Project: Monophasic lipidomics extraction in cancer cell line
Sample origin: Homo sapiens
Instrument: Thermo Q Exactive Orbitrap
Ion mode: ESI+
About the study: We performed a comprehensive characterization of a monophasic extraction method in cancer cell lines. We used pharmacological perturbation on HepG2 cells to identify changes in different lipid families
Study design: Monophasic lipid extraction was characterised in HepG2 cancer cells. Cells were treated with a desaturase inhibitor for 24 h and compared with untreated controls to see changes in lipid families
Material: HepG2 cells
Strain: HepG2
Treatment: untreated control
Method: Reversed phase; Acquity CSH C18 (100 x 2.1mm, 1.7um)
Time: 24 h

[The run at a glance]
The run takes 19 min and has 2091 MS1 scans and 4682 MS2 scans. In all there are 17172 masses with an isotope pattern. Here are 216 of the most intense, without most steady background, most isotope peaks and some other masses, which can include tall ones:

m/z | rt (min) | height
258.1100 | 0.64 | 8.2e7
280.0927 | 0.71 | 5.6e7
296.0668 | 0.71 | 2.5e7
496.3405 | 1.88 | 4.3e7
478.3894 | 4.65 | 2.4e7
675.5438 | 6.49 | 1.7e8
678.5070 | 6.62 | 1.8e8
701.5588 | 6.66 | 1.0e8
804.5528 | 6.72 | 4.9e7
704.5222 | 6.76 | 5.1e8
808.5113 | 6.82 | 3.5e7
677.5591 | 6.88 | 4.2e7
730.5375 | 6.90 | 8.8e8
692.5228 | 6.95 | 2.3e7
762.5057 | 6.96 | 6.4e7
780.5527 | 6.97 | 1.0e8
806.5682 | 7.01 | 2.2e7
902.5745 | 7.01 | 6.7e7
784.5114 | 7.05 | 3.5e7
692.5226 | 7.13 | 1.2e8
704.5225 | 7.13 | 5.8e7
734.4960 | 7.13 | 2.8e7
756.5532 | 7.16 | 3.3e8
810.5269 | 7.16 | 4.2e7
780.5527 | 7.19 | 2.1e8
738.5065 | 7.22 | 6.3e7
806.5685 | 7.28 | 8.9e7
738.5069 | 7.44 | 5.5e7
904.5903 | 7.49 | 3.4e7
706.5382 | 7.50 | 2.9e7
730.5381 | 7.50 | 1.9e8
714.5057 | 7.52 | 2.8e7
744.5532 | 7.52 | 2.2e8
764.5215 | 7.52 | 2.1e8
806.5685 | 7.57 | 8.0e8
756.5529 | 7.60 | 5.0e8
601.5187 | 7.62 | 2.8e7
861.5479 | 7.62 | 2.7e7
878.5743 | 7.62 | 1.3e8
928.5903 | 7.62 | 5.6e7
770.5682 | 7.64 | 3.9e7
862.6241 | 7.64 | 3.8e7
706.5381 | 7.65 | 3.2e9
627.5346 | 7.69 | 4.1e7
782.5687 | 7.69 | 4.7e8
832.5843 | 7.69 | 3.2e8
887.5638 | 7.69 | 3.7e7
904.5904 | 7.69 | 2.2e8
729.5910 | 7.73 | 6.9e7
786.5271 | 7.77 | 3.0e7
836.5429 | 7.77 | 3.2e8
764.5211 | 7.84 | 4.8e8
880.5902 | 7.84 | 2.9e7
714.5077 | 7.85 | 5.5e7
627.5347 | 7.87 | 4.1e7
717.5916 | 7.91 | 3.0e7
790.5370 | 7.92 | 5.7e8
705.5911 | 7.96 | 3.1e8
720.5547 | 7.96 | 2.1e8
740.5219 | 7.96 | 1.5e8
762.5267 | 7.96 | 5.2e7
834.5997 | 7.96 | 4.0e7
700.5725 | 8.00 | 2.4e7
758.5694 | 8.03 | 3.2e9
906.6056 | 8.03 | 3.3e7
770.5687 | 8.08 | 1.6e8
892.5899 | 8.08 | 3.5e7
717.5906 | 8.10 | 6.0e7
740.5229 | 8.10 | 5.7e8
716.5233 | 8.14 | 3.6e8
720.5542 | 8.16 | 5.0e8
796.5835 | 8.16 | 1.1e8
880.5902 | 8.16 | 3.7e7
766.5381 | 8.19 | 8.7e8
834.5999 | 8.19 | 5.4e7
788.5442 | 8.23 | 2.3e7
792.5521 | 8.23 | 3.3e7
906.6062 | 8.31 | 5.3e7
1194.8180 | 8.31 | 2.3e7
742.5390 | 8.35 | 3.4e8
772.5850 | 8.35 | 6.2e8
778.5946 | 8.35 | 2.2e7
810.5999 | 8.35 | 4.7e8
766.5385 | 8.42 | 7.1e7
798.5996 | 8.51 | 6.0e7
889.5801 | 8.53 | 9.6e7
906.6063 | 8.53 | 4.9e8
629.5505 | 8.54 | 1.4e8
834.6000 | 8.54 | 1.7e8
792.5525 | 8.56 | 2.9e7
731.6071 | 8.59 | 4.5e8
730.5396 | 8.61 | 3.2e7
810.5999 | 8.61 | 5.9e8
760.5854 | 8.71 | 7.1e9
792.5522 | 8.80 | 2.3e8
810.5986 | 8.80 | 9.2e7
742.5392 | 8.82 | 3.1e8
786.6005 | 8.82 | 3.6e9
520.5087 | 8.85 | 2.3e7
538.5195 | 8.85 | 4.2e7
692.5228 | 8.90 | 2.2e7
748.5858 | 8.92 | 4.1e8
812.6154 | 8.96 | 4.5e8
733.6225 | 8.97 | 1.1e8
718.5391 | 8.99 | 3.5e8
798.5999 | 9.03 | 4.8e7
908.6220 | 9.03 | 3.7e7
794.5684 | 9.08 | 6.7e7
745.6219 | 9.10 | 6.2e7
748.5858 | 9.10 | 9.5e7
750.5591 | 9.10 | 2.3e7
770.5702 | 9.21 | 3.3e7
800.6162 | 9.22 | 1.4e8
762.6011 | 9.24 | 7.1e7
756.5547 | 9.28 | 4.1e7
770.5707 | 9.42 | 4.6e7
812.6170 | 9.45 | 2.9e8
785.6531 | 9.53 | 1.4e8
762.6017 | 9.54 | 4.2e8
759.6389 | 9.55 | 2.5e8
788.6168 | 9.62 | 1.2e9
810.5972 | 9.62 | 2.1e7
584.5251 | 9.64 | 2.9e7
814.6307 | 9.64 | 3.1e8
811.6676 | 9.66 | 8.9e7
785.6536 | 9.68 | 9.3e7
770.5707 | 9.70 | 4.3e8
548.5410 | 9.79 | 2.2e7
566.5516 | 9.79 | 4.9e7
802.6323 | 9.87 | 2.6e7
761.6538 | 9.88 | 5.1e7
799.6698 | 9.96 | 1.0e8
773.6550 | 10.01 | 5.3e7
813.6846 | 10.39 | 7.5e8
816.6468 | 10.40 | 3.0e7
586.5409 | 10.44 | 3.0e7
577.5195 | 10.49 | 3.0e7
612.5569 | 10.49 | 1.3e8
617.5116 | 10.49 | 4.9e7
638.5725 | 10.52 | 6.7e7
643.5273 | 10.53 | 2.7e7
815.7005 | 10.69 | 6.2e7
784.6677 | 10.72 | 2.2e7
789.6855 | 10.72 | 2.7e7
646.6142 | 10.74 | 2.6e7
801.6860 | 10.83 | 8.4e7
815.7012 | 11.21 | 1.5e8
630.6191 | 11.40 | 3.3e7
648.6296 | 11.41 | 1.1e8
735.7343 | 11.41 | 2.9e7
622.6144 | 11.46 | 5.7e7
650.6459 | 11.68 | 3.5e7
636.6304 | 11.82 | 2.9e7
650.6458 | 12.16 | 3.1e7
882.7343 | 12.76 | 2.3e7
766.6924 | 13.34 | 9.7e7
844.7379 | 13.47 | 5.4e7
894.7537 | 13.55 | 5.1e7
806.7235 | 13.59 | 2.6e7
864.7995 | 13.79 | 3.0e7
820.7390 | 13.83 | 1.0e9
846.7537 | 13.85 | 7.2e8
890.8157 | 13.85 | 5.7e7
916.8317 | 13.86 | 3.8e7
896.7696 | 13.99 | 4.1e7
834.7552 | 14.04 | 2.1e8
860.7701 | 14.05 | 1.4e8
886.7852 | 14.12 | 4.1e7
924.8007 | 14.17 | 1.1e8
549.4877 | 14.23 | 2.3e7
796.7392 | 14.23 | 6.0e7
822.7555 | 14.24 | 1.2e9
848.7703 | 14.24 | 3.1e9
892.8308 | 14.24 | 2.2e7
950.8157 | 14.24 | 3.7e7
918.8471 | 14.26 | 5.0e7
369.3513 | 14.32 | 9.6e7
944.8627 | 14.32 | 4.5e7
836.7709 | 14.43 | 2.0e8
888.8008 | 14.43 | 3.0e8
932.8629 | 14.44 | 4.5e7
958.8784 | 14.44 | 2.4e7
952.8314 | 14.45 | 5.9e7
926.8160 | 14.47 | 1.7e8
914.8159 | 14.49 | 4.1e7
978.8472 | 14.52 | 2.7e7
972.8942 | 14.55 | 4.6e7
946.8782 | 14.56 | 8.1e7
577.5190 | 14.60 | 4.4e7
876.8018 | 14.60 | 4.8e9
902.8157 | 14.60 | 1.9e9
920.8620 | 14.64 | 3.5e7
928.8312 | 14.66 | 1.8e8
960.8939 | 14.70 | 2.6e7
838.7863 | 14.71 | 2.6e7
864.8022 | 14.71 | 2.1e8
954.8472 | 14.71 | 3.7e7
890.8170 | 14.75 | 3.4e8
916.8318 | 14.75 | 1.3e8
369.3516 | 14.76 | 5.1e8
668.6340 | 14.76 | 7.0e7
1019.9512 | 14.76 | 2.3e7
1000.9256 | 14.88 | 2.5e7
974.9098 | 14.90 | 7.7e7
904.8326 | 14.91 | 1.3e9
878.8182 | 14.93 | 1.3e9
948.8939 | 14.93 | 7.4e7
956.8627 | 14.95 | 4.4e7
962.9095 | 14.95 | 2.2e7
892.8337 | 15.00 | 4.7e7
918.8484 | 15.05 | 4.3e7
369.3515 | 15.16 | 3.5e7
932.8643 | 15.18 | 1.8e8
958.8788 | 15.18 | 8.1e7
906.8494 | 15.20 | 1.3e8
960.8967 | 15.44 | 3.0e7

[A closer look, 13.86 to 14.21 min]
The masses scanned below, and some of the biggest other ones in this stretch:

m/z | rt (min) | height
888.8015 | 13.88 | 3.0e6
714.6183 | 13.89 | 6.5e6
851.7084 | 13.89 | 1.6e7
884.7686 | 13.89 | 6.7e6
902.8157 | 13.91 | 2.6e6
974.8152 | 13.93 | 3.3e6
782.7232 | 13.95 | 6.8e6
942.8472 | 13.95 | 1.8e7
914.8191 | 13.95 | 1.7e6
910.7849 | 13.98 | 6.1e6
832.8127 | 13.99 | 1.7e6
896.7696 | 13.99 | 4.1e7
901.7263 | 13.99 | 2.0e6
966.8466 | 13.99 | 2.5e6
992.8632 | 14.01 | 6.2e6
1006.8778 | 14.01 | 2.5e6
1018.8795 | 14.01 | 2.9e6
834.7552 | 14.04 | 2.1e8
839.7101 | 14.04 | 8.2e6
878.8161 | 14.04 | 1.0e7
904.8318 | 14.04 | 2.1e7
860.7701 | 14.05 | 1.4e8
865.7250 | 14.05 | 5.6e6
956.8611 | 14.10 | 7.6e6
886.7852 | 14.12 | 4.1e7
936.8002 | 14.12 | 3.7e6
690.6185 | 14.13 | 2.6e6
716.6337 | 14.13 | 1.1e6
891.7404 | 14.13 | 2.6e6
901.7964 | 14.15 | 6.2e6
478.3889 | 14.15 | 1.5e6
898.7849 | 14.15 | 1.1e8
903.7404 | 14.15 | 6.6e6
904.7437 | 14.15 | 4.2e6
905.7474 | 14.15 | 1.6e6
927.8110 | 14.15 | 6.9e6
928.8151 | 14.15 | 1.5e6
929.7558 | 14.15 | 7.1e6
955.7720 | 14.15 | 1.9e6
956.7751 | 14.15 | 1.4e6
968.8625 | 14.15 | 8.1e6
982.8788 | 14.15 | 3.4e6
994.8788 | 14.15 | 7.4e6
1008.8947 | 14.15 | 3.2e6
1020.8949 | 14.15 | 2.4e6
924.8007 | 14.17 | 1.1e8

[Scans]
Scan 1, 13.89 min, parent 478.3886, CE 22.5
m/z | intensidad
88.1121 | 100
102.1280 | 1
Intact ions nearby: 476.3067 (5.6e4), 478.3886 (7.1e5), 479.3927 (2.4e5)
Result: The ion is C29H52NO4+. Confidence 0.97.
Peaks:
- m/z 88.1121 C5H14N+

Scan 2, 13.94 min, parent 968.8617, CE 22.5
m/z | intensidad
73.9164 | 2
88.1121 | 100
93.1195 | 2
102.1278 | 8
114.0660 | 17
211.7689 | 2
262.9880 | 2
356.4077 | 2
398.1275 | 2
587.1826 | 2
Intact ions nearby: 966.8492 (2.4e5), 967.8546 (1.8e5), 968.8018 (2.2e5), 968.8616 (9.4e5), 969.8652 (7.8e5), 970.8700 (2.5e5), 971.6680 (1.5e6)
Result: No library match. No formula scored well. Low-mass fragments fit 114.0660 C4H8N3O+, 102.1278 C6H16N+, 88.1121 C5H14N+.

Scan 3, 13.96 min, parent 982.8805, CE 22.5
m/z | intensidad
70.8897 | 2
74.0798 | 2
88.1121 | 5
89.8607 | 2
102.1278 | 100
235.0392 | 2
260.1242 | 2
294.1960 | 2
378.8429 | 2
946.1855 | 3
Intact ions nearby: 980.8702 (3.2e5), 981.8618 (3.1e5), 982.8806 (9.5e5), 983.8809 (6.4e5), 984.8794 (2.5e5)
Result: Tentative composition C63H116NO6+. Confidence 0.80.

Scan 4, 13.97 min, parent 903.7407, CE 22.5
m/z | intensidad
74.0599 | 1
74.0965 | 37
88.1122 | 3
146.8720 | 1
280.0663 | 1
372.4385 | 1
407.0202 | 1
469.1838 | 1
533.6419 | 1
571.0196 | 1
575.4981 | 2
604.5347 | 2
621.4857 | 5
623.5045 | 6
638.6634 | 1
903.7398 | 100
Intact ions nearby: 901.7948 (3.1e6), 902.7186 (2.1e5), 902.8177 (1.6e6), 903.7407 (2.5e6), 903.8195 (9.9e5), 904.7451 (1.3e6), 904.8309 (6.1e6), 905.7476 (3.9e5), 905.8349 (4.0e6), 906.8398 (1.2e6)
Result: The ion is C57H100NaO6+. A better scan would help confirm this.

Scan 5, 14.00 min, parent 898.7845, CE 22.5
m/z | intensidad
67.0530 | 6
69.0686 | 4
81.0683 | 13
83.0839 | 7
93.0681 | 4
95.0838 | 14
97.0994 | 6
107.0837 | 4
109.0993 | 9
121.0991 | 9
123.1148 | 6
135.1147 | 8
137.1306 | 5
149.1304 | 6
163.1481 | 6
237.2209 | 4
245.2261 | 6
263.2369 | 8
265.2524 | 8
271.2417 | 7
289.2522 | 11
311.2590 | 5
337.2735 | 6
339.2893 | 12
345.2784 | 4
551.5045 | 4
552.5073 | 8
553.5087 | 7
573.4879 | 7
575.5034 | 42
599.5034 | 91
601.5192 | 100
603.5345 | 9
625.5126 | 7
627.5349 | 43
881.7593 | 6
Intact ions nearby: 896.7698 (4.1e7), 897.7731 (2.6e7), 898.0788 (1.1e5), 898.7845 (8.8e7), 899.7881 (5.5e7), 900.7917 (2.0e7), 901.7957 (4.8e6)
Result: Level 3: TG 54:5 | C57H100O6 | [M+NH4]+.
Peaks:
- m/z 881.7593 C57H101O6+ loss of NH3
- m/z 627.5349 C41H71O4+
- m/z 603.5345 C39H71O4+
- m/z 601.5192 C39H69O4+
- m/z 599.5034 C39H67O4+
- m/z 575.5034 C37H67O4+
- m/z 573.4879 C37H65O4+
- m/z 551.5045 C35H67O4+
- m/z 339.2893 C21H39O3+
- m/z 337.2735 C21H37O3+
- m/z 311.2590 C19H35O3+
- m/z 289.2522 C20H33O+
- m/z 271.2417 C20H31+
- m/z 265.2524 C18H33O+
- m/z 263.2369 C18H31O+
- m/z 245.2261 C18H29+
- m/z 237.2209 C16H29O+
- m/z 163.1481 C12H19+

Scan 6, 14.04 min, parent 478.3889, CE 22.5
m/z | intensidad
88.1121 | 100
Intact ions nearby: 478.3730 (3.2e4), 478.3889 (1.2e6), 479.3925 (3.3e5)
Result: The ion is C29H52NO4+. A better scan would help confirm this. Confidence 0.95.
Peaks:
- m/z 88.1121 C5H14N+

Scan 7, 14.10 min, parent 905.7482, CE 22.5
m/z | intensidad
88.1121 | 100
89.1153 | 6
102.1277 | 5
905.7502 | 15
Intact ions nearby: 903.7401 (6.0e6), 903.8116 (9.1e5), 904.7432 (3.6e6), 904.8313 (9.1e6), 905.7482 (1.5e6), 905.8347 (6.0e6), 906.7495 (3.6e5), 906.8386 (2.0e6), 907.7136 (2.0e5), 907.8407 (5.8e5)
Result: Tentative composition C57H100NaO6+. The selected precursor is its M+2 isotope peak. The spectrum may be mixed.

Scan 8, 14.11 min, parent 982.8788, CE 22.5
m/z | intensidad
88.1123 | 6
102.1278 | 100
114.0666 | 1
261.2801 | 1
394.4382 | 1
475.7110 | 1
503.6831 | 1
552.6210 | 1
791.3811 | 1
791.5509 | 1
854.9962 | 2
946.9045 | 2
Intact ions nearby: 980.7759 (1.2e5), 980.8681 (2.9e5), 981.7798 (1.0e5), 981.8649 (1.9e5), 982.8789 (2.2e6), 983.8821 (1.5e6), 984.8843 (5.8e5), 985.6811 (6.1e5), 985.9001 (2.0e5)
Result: Tentative composition C63H116NO6+. Confidence 0.72. Class: Glycerolipids.

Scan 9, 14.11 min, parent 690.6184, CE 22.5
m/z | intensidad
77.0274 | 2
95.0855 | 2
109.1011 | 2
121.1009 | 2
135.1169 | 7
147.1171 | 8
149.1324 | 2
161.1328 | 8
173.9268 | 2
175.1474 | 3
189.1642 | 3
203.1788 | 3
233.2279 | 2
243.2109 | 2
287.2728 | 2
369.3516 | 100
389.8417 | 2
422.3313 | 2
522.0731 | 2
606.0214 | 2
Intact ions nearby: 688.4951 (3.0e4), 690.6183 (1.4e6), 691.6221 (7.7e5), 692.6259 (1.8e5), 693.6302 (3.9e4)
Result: Fragments are those of a cholesteryl ester. Mass fits CE 20:4, C47H76O2, as [M+NH4]+.
Peaks:
- m/z 369.3516 C27H45+
- m/z 161.1328 C12H17+
- m/z 147.1171 C11H15+
- m/z 135.1169 C10H15+

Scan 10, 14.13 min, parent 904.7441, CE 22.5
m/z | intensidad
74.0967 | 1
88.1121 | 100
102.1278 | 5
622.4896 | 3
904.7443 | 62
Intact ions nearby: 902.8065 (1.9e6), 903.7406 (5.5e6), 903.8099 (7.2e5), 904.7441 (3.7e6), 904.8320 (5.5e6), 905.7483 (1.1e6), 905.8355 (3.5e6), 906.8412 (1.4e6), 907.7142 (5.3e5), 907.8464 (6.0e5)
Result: The ion is C57H100NaO6+. The selected precursor is its M+1 isotope peak. The spectrum may be mixed.

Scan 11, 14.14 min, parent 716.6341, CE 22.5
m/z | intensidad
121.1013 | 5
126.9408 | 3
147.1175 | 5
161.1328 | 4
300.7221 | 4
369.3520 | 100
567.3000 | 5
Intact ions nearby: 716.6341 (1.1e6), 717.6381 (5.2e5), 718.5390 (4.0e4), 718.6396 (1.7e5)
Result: CE 22:5, C49H78O2, [M+NH4]+; cholesteryl ester by its class-specific fragments.
Peaks:
- m/z 369.3520 C27H45+
- m/z 161.1328 C12H17+
- m/z 147.1175 C11H15+
- m/z 121.1013 C9H13+

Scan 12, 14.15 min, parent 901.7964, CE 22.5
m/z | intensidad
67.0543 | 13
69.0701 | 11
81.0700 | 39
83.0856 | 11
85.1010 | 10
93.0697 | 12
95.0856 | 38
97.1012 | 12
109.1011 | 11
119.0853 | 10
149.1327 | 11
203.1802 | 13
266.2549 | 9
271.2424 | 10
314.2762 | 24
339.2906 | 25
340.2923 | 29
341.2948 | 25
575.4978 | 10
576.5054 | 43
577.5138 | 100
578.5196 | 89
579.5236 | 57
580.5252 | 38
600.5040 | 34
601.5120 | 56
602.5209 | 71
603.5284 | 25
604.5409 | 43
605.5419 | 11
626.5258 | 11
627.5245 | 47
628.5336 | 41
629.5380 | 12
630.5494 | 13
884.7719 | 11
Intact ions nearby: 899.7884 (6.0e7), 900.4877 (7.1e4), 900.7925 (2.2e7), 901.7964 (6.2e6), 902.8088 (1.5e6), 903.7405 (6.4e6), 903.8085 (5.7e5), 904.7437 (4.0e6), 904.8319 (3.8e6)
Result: The ion is C56H105N2O6+. Another ion of the same compound would help confirm this. Confidence 0.93.
Peaks:
- m/z 884.7719 C56H102NO6+ loss of NH3
- m/z 628.5336 C40H70NO4+
- m/z 627.5245 C40H69NO4+•
- m/z 603.5284 C34H71N2O6+
- m/z 601.5120 C34H69N2O6+
- m/z 577.5138 C32H69N2O6+
- m/z 575.4978 C32H67N2O6+
- m/z 341.2948 C23H37N2+
- m/z 339.2906 C21H39O3+
- m/z 271.2424 C20H31+
- m/z 203.1802 C15H23+
- m/z 149.1327 C11H17+
- m/z 119.0853 C9H11+
- m/z 109.1011 C8H13+
- m/z 97.1012 C7H13+
- m/z 95.0856 C7H11+
- m/z 93.0697 C7H9+
- m/z 85.1010 C6H13+
- m/z 83.0856 C6H11+
- m/z 81.0700 C6H9+
- m/z 69.0701 C5H9+
- m/z 67.0543 C5H7+

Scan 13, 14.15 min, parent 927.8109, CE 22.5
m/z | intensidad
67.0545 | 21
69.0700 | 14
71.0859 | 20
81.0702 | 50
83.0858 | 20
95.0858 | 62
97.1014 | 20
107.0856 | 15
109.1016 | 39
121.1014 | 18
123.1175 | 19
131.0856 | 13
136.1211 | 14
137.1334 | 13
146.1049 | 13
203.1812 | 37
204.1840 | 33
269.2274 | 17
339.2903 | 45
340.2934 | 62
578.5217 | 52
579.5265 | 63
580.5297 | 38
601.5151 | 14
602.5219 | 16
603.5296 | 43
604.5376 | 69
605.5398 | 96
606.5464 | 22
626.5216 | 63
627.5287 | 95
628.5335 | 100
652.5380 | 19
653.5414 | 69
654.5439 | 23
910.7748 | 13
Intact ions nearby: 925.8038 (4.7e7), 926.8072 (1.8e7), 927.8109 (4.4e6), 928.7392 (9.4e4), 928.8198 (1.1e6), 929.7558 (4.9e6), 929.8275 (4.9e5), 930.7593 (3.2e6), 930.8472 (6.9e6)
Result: The ion is C58H107N2O6+. Another ion of the same compound would help confirm this. Confidence 0.97.
Peaks:
- m/z 653.5414 C42H71NO4+•
- m/z 652.5380 C38H72N2O6+•
- m/z 628.5335 C40H70NO4+
- m/z 627.5287 C36H71N2O6+
- m/z 606.5464 C38H72NO4+
- m/z 605.5398 C38H71NO4+•
- m/z 603.5296 C34H71N2O6+
- m/z 601.5151 C34H69N2O6+
- m/z 580.5297 C36H70NO4+
- m/z 579.5265 C39H67N2O+
- m/z 339.2903 C21H39O3+
- m/z 269.2274 C20H29+
- m/z 137.1334 C10H17+
- m/z 131.0856 C10H11+
- m/z 123.1175 C9H15+
- m/z 121.1014 C9H13+
- m/z 109.1016 C8H13+
- m/z 107.0856 C8H11+
- m/z 97.1014 C7H13+
- m/z 95.0858 C7H11+
- m/z 83.0858 C6H11+
- m/z 81.0702 C6H9+
- m/z 71.0859 C5H11+
- m/z 69.0700 C5H9+
- m/z 67.0545 C5H7+

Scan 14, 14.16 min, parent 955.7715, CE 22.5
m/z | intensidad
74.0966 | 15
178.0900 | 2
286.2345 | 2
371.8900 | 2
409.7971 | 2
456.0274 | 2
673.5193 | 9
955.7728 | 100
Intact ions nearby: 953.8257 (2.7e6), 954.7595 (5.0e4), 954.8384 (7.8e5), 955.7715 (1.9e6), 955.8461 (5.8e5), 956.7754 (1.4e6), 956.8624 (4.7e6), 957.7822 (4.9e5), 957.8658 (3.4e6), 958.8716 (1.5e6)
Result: The ion is C61H104NaO6+. Another ion of the same compound would help confirm this.

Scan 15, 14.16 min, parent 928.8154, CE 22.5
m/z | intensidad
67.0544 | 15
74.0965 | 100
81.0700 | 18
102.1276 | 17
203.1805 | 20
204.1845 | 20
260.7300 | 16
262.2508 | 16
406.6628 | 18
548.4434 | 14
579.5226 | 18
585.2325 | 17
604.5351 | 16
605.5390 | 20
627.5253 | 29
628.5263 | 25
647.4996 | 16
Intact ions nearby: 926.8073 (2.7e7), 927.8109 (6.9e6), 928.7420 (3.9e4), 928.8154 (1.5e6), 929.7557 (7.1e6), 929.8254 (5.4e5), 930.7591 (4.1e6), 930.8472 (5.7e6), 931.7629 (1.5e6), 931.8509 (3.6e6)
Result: Tentative composition C59H108NO6+. The selected precursor is its M+2 isotope peak. Confidence 0.59.

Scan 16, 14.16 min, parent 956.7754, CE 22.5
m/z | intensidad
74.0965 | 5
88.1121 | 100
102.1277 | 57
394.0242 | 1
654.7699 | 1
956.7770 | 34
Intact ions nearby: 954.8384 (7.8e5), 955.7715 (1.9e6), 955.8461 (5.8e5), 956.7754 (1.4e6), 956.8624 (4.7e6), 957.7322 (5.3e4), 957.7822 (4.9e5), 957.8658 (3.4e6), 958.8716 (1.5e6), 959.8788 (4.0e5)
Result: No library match. No formula scored well. Low-mass fragments fit 102.1277 C6H16N+, 88.1121 C5H14N+, 74.0965 C4H12N+. The spectrum may be mixed.

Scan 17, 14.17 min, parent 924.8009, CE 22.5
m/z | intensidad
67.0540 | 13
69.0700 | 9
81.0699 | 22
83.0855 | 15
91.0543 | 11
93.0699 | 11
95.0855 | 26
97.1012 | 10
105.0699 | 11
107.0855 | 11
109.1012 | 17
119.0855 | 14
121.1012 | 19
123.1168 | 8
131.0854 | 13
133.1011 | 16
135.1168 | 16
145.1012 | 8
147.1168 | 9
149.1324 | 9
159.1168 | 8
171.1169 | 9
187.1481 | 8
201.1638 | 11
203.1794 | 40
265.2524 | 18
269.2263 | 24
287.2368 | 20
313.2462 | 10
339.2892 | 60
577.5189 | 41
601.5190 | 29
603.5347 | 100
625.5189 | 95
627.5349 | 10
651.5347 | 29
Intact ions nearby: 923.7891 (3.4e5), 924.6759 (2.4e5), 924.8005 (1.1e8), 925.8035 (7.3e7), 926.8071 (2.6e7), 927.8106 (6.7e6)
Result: Level 3: TG 56:6 | C59H102O6 | [M+NH4]+. Sum composition; the individual chains are not resolved.
Peaks:
- m/z 651.5347 C43H71O4+
- m/z 627.5349 C41H71O4+
- m/z 625.5189 C41H69O4+
- m/z 603.5347 C39H71O4+
- m/z 601.5190 C39H69O4+
- m/z 577.5189 C37H69O4+
- m/z 339.2892 C21H39O3+
- m/z 287.2368 C20H31O+
- m/z 269.2263 C20H29+
- m/z 265.2524 C18H33O+
- m/z 203.1794 C15H23+
- m/z 201.1638 C15H21+
- m/z 187.1481 C14H19+
- m/z 171.1169 C13H15+
- m/z 159.1168 C12H15+
- m/z 149.1324 C11H17+
- m/z 147.1168 C11H15+
- m/z 145.1012 C11H13+
- m/z 135.1168 C10H15+
- m/z 133.1011 C10H13+
- m/z 131.0854 C10H11+
- m/z 123.1168 C9H15+
- m/z 121.1012 C9H13+
- m/z 119.0855 C9H11+
- m/z 109.1012 C8H13+
- m/z 107.0855 C8H11+
- m/z 105.0699 C8H9+
- m/z 97.1012 C7H13+
- m/z 95.0855 C7H11+
- m/z 93.0699 C7H9+
- m/z 91.0543 C7H7+
- m/z 83.0855 C6H11+
- m/z 81.0699 C6H9+
- m/z 69.0700 C5H9+
- m/z 67.0540 C5H7+

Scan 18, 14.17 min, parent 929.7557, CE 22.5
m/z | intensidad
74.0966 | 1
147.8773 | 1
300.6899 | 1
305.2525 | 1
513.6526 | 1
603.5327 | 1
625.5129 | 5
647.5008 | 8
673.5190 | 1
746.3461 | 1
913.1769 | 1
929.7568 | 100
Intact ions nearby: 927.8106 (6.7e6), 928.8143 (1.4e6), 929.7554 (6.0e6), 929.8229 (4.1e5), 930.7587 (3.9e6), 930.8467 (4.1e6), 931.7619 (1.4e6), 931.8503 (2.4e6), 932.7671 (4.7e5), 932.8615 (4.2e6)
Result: Appears at about the same time as scan 17, and the two masses fit one molecule, C59H102O6, as [M+NH4]+ there and [M+Na]+ here. That would make the ion C59H102NaO6+.
Peaks:
- m/z 929.7568 C59H102NaO6+ precursor
- m/z 673.5190 C43H70NaO4+
- m/z 625.5129 C39H70NaO4+

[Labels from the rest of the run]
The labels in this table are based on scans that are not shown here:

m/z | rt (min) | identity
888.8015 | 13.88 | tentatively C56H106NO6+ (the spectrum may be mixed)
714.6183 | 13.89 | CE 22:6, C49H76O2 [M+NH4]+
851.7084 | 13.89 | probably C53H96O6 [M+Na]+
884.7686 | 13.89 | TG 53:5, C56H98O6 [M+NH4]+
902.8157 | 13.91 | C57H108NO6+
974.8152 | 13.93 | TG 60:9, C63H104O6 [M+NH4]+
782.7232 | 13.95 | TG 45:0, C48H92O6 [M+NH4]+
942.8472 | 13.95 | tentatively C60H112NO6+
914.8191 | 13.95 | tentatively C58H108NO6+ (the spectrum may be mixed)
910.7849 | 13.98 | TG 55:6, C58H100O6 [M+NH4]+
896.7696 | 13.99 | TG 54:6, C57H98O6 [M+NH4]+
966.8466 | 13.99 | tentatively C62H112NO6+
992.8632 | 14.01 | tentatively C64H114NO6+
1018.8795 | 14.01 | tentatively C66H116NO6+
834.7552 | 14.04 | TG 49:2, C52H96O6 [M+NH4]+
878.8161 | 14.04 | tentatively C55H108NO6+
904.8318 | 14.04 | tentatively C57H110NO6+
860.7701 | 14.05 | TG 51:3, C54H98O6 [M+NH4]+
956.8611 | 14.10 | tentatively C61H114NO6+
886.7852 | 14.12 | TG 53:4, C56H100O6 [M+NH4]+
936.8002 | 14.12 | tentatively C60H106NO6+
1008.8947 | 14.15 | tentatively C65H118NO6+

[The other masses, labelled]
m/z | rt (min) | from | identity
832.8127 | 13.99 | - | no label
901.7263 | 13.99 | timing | probably [M+Na]+ of the molecule that gives 896.7696 (TG 54:6)
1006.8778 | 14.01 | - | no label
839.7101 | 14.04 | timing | probably [M+Na]+ of the molecule that gives 834.7552 (TG 49:2)
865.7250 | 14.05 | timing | probably [M+Na]+ of the molecule that gives 860.7701 (TG 51:3)
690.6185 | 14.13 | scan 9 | CE 20:4, C47H76O2 [M+NH4]+
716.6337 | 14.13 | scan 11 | CE 22:5, C49H78O2 [M+NH4]+
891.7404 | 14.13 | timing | probably [M+Na]+ of the molecule that gives 886.7852 (TG 53:4)
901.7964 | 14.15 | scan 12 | probably C56H105N2O6+
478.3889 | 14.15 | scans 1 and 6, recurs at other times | C29H52NO4+ (perhaps background, or a peak's tail)
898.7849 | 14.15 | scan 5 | TG 54:5, C57H100O6 [M+NH4]+
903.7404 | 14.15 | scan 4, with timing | probably [M+Na]+ of the molecule that gives 898.7849 (TG 54:5)
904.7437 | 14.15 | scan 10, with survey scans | probably an isotope peak of 903.7404
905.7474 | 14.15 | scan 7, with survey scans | probably an isotope peak of 903.7404
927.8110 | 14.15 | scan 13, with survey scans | probably an isotope peak of 924.8007, and not the ion that its scan alone suggests
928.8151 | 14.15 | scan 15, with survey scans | probably an isotope peak of 924.8007
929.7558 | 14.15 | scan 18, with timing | probably [M+Na]+ of the molecule that gives 924.8007 (TG 56:6)
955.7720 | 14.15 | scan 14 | probably C61H104NaO6+
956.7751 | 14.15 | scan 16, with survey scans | probably an isotope peak of 955.7720
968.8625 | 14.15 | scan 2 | no label
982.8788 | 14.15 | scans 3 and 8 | tentatively C63H116NO6+
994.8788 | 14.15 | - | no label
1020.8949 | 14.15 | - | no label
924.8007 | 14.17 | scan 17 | TG 56:6, C59H102O6 [M+NH4]+

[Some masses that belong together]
- At 13.99 min, 2 masses probably come from one molecule, TG 54:6 (C57H98O6): 896.7696 [M+NH4]+ and 901.7263 [M+Na]+.
- At 14.04 min, 2 masses probably come from one molecule, TG 49:2 (C52H96O6): 834.7552 [M+NH4]+ and 839.7101 [M+Na]+.
- At 14.05 min, 2 masses probably come from one molecule, TG 51:3 (C54H98O6): 860.7701 [M+NH4]+ and 865.7250 [M+Na]+.
- At 14.12 min, 2 masses probably come from one molecule, TG 53:4 (C56H100O6): 886.7852 [M+NH4]+ and 891.7404 [M+Na]+.
- At 14.15 min, 2 masses probably come from one molecule, TG 54:5 (C57H100O6): 898.7849 [M+NH4]+ and 903.7404 [M+Na]+.
- At 14.17 min, 2 masses probably come from one molecule, TG 56:6 (C59H102O6): 924.8007 [M+NH4]+ and 929.7558 [M+Na]+.